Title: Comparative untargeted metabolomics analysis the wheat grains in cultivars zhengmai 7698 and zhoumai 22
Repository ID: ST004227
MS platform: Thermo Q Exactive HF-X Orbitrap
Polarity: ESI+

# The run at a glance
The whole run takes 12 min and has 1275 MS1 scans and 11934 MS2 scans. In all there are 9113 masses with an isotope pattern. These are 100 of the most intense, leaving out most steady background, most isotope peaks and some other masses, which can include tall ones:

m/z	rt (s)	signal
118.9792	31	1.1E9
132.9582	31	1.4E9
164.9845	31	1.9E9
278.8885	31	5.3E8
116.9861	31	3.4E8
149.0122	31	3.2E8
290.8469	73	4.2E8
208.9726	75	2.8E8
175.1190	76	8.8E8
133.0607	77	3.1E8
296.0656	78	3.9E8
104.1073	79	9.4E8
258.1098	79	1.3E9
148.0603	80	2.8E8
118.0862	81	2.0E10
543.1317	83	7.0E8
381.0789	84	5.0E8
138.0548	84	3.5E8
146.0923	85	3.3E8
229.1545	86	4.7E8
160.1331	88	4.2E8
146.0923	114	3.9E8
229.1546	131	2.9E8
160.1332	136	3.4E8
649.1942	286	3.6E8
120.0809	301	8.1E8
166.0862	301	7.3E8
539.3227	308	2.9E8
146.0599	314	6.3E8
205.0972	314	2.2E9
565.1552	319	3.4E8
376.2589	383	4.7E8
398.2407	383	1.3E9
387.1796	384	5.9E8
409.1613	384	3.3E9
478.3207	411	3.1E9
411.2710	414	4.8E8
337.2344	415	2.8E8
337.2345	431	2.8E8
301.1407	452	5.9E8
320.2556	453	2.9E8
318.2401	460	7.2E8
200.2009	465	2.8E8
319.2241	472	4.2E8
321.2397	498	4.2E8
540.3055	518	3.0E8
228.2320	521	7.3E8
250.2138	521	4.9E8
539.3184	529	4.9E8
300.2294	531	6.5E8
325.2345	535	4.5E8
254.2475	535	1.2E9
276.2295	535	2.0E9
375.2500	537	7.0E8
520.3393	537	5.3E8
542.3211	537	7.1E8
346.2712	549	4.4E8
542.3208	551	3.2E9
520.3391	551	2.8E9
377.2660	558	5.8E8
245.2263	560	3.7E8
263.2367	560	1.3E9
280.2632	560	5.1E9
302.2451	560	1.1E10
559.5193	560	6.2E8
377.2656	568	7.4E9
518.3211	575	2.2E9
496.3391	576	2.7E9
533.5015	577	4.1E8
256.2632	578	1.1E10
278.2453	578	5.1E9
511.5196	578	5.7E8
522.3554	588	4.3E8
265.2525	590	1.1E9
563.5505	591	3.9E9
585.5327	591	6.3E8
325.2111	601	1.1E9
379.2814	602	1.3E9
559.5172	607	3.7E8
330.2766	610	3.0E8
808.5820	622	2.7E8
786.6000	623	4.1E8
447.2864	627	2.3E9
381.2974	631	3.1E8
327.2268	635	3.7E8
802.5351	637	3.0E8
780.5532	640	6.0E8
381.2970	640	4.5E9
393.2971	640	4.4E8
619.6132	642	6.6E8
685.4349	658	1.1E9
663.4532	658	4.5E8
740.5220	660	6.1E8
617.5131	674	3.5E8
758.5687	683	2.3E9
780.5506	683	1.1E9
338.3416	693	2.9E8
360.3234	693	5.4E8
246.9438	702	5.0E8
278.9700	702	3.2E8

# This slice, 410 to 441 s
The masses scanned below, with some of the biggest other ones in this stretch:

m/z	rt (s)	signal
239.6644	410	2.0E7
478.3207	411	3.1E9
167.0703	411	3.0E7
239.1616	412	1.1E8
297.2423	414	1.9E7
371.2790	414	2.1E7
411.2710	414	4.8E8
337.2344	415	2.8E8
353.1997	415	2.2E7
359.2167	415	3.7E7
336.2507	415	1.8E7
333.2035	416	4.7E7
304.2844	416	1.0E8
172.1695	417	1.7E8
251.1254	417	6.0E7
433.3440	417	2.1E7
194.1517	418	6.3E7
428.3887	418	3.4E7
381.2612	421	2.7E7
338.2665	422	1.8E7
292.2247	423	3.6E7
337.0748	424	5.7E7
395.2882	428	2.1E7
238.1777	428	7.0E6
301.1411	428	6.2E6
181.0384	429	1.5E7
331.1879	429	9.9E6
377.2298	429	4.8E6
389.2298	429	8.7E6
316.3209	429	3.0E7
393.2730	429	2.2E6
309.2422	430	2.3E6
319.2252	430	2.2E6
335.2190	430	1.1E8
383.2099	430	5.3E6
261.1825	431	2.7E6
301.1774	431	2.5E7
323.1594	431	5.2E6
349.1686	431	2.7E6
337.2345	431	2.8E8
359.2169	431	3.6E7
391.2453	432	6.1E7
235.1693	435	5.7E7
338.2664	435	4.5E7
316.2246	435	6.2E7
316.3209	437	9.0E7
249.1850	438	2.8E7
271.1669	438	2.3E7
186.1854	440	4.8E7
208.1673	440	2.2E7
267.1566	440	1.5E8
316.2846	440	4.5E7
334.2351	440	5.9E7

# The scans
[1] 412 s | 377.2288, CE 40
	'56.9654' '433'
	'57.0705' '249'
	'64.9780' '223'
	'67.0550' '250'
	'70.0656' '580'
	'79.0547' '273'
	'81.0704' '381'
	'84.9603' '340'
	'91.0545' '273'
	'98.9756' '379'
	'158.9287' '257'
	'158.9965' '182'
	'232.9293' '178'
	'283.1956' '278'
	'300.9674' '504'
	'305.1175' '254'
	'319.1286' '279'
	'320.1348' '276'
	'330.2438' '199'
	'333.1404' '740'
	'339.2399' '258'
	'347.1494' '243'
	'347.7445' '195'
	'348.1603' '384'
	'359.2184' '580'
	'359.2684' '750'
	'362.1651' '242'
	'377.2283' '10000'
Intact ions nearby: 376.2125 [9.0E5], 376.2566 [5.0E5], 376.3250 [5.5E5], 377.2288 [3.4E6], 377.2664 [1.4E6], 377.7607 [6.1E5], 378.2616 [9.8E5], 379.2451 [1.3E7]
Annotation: Neutral losses: H2O to 359.2184. Fragments with one fitting formula: 91.0545 C7H7+, 81.0704 C6H9+, 79.0547 C6H7+, 70.0656 C4H8N+, 67.0550 C5H7+, 57.0705 C4H9+. Commonly read as 91.0545 (benzyl or tropylium), 70.0656 (proline immonium), though other structures fit. No formula scored well. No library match.

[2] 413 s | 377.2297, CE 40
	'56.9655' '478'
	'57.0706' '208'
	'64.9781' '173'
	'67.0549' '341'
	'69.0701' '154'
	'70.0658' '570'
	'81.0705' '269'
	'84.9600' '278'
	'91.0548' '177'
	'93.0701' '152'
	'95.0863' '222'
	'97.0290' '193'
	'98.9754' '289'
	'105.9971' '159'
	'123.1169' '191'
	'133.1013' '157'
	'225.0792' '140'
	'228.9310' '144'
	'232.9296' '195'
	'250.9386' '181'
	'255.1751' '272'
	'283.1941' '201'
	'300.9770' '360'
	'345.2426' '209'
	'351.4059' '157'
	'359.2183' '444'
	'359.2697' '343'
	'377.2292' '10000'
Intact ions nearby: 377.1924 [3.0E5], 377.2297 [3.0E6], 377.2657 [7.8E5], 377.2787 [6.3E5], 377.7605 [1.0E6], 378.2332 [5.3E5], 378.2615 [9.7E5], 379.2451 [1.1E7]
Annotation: Fragments with one fitting formula: 133.1013 C10H13+, 123.1169 C9H15+, 97.0290 C5H5O2+, 95.0863 C7H11+, 93.0701 C7H9+, 91.0548 C7H7+, 81.0705 C6H9+, 70.0658 C4H8N+, 69.0701 C5H9+, 67.0549 C5H7+, 57.0706 C4H9+. Commonly read as 91.0548 (benzyl or tropylium), 70.0658 (proline immonium), though other structures fit. No formula scored well. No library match.

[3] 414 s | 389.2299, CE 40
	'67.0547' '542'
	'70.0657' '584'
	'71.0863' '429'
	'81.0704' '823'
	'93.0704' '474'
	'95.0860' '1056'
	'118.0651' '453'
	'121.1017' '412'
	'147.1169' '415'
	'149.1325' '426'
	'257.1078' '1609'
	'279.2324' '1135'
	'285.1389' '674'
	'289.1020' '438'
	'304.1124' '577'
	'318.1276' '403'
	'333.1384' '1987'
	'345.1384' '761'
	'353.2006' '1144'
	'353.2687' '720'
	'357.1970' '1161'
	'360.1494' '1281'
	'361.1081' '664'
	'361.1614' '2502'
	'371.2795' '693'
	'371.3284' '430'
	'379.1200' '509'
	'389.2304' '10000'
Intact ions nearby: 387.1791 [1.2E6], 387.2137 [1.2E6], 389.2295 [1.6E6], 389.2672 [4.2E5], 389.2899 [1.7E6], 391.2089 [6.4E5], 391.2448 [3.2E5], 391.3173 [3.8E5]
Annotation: Fragments with one fitting formula: 149.1325 C11H17+, 147.1169 C11H15+, 121.1017 C9H13+, 118.0651 C8H8N+, 95.0860 C7H11+, 93.0704 C7H9+, 81.0704 C6H9+, 71.0863 C5H11+, 70.0657 C4H8N+, 67.0547 C5H7+. Commonly read as 70.0657 (proline immonium), though other structures fit. No formula scored well. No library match. The spectrum may be mixed.

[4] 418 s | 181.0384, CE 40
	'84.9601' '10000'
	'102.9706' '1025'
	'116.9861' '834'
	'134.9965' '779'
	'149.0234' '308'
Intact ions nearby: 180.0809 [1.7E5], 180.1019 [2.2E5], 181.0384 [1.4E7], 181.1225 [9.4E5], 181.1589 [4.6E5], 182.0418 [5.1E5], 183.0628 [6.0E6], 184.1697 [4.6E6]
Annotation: Reads as inorganic or metal-containing ion. Confidence 0.80.

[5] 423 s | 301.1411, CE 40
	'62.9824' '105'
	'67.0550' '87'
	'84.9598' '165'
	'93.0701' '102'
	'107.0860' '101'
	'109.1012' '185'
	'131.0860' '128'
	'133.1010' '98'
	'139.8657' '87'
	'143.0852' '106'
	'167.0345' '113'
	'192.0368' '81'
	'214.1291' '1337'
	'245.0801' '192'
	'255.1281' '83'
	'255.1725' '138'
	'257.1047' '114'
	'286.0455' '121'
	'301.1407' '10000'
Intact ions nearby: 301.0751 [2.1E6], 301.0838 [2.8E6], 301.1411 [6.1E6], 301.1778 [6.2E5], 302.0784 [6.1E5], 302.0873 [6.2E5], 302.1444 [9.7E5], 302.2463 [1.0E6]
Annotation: Ion formula probably C16H22NaO4+. The spectrum may be mixed.

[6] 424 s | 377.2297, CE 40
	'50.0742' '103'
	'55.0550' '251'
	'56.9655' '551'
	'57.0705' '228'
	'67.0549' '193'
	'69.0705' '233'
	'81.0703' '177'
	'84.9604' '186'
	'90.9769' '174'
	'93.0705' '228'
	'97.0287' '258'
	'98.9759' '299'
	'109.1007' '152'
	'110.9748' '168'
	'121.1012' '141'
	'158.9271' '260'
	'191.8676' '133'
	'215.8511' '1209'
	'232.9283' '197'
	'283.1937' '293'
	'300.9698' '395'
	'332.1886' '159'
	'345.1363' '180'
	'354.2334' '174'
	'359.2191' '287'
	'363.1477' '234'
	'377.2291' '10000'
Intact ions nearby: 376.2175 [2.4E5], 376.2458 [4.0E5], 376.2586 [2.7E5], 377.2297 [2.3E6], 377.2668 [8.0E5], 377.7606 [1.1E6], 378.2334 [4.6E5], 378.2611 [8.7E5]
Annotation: Ion formula probably C20H34NaO5+. The spectrum may be mixed.

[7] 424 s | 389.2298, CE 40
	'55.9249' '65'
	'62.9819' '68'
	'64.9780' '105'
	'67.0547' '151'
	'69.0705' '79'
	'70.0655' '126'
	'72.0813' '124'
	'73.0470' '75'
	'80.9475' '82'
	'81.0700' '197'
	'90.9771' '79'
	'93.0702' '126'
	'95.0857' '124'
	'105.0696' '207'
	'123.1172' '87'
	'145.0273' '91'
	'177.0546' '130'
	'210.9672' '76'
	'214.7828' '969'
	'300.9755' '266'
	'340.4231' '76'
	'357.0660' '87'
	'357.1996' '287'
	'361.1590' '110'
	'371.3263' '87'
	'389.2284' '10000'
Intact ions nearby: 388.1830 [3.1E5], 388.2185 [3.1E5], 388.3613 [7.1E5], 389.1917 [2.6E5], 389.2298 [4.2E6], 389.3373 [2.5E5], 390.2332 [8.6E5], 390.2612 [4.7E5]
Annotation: Fragments with one fitting formula: 123.1172 C9H15+, 105.0696 C8H9+, 95.0857 C7H11+, 93.0702 C7H9+, 81.0700 C6H9+, 72.0813 C4H10N+, 70.0655 C4H8N+, 69.0705 C5H9+, 67.0547 C5H7+. No formula scored well. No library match.

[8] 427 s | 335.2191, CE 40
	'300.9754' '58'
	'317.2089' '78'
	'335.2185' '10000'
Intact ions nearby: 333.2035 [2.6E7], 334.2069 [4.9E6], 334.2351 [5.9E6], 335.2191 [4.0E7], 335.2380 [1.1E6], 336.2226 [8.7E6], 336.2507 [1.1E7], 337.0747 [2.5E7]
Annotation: Ion formula probably C18H32NaO4+. A better scan would help confirm this. Confidence 0.82.
Peak assignments: 317.2089 C18H30NaO3+ loss of H2O; 335.2185 C18H32NaO4+ precursor

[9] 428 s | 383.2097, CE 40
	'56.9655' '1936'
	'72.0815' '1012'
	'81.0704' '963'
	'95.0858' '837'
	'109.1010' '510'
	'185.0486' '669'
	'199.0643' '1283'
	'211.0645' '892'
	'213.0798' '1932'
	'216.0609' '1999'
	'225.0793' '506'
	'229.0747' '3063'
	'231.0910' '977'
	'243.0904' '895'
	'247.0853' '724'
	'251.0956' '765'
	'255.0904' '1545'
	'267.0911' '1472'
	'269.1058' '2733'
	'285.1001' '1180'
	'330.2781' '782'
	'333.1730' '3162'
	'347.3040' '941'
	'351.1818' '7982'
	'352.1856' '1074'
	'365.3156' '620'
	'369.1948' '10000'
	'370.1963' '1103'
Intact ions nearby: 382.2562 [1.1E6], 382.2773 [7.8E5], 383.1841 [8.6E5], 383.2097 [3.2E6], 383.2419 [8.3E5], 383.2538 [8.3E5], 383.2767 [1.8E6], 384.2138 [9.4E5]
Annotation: Fragments with one fitting formula: 109.1010 C8H13+, 95.0858 C7H11+, 81.0704 C6H9+, 72.0815 C4H10N+. No formula scored well. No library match. The spectrum may be mixed.

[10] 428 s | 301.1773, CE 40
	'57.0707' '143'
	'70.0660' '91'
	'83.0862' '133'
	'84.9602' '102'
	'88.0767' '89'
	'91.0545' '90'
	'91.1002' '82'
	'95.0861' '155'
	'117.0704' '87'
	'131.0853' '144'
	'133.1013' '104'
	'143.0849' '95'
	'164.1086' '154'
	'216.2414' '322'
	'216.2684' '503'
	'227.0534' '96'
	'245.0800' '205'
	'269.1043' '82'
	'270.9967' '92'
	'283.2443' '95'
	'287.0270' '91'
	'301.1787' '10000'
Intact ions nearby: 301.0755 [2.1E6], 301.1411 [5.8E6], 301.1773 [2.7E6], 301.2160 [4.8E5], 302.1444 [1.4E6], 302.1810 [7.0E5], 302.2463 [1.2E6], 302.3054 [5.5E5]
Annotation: Fragments with one fitting formula: 133.1013 C10H13+, 131.0853 C10H11+, 117.0704 C9H9+, 95.0861 C7H11+, 91.0545 C7H7+, 83.0862 C6H11+, 57.0707 C4H9+. Commonly read as 91.0545 (benzyl or tropylium), though other structures fit. No formula scored well. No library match. The spectrum may be mixed.

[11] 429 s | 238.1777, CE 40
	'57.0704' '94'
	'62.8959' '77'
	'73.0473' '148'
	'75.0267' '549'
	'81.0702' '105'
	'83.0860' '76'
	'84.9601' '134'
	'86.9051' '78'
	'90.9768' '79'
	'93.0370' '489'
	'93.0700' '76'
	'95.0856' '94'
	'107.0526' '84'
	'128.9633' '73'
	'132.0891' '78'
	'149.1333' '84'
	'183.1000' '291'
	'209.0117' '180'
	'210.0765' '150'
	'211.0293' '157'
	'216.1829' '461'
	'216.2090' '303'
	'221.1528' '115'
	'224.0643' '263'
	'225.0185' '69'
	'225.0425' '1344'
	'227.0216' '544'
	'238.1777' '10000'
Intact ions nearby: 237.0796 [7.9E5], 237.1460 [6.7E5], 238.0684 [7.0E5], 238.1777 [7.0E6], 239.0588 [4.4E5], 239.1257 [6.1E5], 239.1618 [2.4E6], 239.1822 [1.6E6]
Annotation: Fragments with one fitting formula: 83.0860 C6H11+, 57.0704 C4H9+. No formula scored well. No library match.

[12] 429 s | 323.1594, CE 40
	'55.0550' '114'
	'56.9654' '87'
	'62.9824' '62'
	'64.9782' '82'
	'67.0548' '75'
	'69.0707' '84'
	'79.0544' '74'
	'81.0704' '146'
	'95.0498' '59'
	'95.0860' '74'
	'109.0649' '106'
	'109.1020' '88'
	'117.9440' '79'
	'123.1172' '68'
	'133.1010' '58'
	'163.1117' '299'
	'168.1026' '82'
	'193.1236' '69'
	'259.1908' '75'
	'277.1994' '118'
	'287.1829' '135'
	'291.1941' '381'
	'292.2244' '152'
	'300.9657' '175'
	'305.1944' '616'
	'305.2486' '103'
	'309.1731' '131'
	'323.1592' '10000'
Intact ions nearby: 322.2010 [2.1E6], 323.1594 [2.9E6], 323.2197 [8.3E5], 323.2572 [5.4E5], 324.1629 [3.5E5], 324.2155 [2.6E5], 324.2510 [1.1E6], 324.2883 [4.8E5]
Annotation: Ion formula probably C16H23N2O5+. The call may need more than this one scan.

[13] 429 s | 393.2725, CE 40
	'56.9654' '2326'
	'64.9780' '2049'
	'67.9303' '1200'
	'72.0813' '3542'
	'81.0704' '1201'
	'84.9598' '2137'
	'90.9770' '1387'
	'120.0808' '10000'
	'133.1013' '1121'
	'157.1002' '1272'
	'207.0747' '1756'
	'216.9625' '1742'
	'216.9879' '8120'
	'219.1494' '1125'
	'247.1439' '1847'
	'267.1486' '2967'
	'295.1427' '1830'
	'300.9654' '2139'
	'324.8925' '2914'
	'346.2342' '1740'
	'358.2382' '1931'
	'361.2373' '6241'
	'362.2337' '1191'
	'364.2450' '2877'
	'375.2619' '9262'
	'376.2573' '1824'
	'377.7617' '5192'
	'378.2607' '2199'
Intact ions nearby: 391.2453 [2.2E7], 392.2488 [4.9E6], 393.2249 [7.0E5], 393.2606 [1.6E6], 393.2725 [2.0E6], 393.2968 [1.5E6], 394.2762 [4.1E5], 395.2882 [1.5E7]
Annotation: Neutral losses: H2O to 375.2619. Fragments with one fitting formula: 133.1013 C10H13+, 120.0808 C8H10N+, 81.0704 C6H9+, 72.0813 C4H10N+. Commonly read as 120.0808 (phenylalanine immonium), though other structures fit. No formula scored well. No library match. The spectrum may be mixed.

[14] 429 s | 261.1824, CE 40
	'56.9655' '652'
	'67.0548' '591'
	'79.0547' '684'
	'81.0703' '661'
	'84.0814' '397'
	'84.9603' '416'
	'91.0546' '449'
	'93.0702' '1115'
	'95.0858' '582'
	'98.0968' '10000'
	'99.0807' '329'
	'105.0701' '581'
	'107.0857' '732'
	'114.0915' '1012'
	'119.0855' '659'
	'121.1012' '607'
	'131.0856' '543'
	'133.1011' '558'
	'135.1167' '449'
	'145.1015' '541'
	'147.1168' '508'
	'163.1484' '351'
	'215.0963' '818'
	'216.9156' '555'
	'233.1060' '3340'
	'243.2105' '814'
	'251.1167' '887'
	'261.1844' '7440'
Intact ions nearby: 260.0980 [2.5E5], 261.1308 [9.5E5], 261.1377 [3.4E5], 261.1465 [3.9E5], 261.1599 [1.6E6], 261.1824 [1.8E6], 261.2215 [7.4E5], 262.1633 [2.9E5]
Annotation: Fragments with one fitting formula: 121.1012 C9H13+, 114.0915 C6H12NO+, 107.0857 C8H11+, 98.0968 C6H12N+, 95.0858 C7H11+, 93.0702 C7H9+, 81.0703 C6H9+, 79.0547 C6H7+, 67.0548 C5H7+. No formula scored well. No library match. The spectrum may be mixed.

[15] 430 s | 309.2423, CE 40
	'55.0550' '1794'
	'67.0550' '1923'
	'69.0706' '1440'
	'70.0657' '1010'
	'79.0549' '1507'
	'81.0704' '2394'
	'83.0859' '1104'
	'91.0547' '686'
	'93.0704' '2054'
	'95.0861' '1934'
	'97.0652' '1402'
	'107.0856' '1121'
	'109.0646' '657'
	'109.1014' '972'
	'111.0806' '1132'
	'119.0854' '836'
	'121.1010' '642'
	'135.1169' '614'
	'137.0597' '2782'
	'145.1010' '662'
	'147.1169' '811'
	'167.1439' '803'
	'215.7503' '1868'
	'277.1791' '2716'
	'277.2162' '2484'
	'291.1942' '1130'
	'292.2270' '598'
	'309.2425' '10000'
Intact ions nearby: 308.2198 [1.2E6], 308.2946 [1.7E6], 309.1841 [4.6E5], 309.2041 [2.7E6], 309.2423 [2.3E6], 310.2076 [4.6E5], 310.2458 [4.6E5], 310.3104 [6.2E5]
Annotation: Neutral losses: CH4O to 277.2162. Fragments with one fitting formula: 167.1439 C11H19O+, 147.1169 C11H15+, 135.1169 C10H15+, 121.1010 C9H13+, 119.0854 C9H11+, 111.0806 C7H11O+, 109.1014 C8H13+, 107.0856 C8H11+, 97.0652 C6H9O+, 95.0861 C7H11+, 93.0704 C7H9+, 91.0547 C7H7+, 83.0859 C6H11+, 81.0704 C6H9+, 79.0549 C6H7+, 70.0657 C4H8N+, 69.0706 C5H9+, 67.0550 C5H7+, 55.0550 C4H7+. Commonly read as 91.0547 (benzyl or tropylium), 70.0657 (proline immonium), though other structures fit. No formula scored well. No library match. The spectrum may be mixed.

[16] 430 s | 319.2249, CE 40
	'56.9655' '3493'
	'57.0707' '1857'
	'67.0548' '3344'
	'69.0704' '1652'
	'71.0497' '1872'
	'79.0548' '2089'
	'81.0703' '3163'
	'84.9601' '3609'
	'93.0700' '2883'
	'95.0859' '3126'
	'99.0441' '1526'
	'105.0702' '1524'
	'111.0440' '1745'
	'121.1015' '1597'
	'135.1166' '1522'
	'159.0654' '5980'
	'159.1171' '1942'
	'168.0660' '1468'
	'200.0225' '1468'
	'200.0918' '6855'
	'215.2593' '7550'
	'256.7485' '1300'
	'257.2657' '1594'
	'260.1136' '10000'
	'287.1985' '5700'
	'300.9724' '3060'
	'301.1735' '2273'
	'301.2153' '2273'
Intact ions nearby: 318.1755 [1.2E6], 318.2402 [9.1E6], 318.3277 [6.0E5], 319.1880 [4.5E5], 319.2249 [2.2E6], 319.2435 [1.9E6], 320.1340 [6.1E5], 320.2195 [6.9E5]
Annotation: Neutral losses: CH4O to 287.1985. Fragments with one fitting formula: 135.1166 C10H15+, 121.1015 C9H13+, 105.0702 C8H9+, 99.0441 C5H7O2+, 95.0859 C7H11+, 93.0700 C7H9+, 81.0703 C6H9+, 79.0548 C6H7+, 71.0497 C4H7O+, 69.0704 C5H9+, 67.0548 C5H7+. No formula scored well. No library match. The spectrum may be mixed.

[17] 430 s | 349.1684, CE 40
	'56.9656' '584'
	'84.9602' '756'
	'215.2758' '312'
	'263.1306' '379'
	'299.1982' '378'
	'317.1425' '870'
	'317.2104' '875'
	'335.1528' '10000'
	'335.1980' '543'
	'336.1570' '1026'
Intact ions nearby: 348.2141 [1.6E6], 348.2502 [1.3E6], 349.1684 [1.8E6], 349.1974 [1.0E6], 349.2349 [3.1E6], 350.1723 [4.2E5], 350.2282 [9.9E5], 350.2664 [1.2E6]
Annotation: Formula candidates: C18H26N2O3P+, score 0.37. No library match. The spectrum may be mixed.

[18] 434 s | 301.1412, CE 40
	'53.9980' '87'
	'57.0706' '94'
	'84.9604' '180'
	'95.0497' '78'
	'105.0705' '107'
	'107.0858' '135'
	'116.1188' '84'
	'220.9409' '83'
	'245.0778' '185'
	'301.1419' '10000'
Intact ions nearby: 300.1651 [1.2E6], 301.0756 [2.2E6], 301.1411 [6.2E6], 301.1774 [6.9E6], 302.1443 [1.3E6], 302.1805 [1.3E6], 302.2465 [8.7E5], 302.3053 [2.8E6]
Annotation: Ion formula probably C16H22NaO4+. The spectrum may be mixed.

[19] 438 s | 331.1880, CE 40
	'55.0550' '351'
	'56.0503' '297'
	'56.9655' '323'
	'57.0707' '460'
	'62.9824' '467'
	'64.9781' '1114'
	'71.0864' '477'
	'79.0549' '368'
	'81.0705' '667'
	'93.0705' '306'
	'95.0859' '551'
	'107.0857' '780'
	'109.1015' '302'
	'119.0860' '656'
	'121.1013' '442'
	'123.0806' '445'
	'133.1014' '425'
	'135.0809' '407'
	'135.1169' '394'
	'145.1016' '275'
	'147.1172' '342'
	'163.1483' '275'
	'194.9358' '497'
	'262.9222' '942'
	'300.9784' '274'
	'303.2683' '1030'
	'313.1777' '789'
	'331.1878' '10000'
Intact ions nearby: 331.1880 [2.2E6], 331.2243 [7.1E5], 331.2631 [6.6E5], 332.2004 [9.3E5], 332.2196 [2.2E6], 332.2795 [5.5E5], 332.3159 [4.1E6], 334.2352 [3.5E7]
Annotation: Likely formula C18H28O4 ([M+Na]+, ion C18H28NaO4+). Confidence 0.79.
Peak assignments: 55.0550 C4H7+; 57.0707 C4H9+; 71.0864 C5H11+; 79.0549 C6H7+; 81.0705 C6H9+; 93.0705 C7H9+; 95.0859 C7H11+; 107.0857 C8H11+; 109.1015 C8H13+; 119.0860 C9H11+; 121.1013 C9H13+; 123.0806 C8H11O+; 133.1014 C10H13+ loss of C8H15NaO4; 135.0809 C9H11O+ loss of C9H17NaO3; 135.1169 C10H15+ loss of C8H13NaO4; 145.1016 C11H13+ loss of C7H15NaO4; 147.1172 C11H15+ loss of C7H13NaO4; 163.1483 C12H19+ loss of C6H9NaO4; 313.1777 C18H26NaO3+ loss of H2O; 331.1878 C18H28NaO4+ precursor

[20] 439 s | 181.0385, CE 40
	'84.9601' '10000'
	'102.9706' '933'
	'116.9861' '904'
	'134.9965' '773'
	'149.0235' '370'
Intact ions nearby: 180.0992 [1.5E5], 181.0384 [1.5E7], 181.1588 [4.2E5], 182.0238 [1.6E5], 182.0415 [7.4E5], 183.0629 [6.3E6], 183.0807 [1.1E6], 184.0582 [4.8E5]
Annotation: Reads as inorganic or metal-containing ion. Confidence 0.80.

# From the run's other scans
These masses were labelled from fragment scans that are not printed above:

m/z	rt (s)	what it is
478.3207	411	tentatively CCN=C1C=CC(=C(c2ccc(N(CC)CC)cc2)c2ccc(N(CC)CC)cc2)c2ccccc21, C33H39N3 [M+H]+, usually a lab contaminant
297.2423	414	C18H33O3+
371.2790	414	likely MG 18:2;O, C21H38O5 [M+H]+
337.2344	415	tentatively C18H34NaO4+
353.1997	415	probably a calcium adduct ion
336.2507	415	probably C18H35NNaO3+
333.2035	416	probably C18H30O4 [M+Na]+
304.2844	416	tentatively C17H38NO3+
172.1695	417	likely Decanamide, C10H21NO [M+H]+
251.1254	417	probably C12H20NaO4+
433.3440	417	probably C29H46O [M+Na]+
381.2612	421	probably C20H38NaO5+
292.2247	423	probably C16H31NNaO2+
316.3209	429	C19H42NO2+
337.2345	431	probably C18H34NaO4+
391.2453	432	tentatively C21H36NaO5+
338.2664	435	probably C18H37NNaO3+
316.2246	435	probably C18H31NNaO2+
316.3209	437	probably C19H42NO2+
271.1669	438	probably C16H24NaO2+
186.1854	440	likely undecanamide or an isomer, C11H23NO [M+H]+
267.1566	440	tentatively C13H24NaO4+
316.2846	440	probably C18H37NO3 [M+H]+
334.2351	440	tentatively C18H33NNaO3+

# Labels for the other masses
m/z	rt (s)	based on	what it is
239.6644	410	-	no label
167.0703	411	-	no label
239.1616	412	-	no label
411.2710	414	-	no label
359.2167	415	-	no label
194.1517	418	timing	probably [M+Na]+ of the molecule that gives 172.1695 (likely Decanamide)
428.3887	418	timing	probably [M+NH4]+ of the molecule that gives 433.3440 (C29H46O)
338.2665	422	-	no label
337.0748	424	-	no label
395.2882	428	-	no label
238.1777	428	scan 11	no label
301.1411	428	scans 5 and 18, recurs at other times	tentatively C16H22NaO4+ (the spectrum may be mixed) (perhaps background, or a peak's tail)
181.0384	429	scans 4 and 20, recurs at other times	probably an inorganic or metal-containing ion (perhaps background, or a peak's tail)
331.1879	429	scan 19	probably C18H28O4 [M+Na]+
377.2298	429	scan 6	tentatively C20H34NaO5+ (the spectrum may be mixed)
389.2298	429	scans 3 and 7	no label
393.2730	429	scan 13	no label
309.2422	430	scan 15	no label
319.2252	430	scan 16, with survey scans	probably an isotope peak of 316.2246
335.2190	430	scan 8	tentatively C18H32NaO4+
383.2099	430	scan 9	no label
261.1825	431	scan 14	no label
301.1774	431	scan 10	no label
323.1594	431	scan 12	tentatively C16H23N2O5+
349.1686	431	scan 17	no label
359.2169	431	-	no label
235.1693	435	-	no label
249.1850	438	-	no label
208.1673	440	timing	probably [M+Na]+ of the molecule that gives 186.1854 (likely undecanamide or an isomer)

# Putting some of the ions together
- At 417 s, 2 masses probably come from one molecule, likely Decanamide (C10H21NO): 172.1695 [M+H]+ and 194.1517 [M+Na]+.
- At 417 s, 2 masses probably come from one molecule, C29H46O: 433.3440 [M+Na]+ and 428.3887 [M+NH4]+.
- At 440 s, 2 masses probably come from one molecule, likely undecanamide or an isomer (C11H23NO): 186.1854 [M+H]+ and 208.1673 [M+Na]+.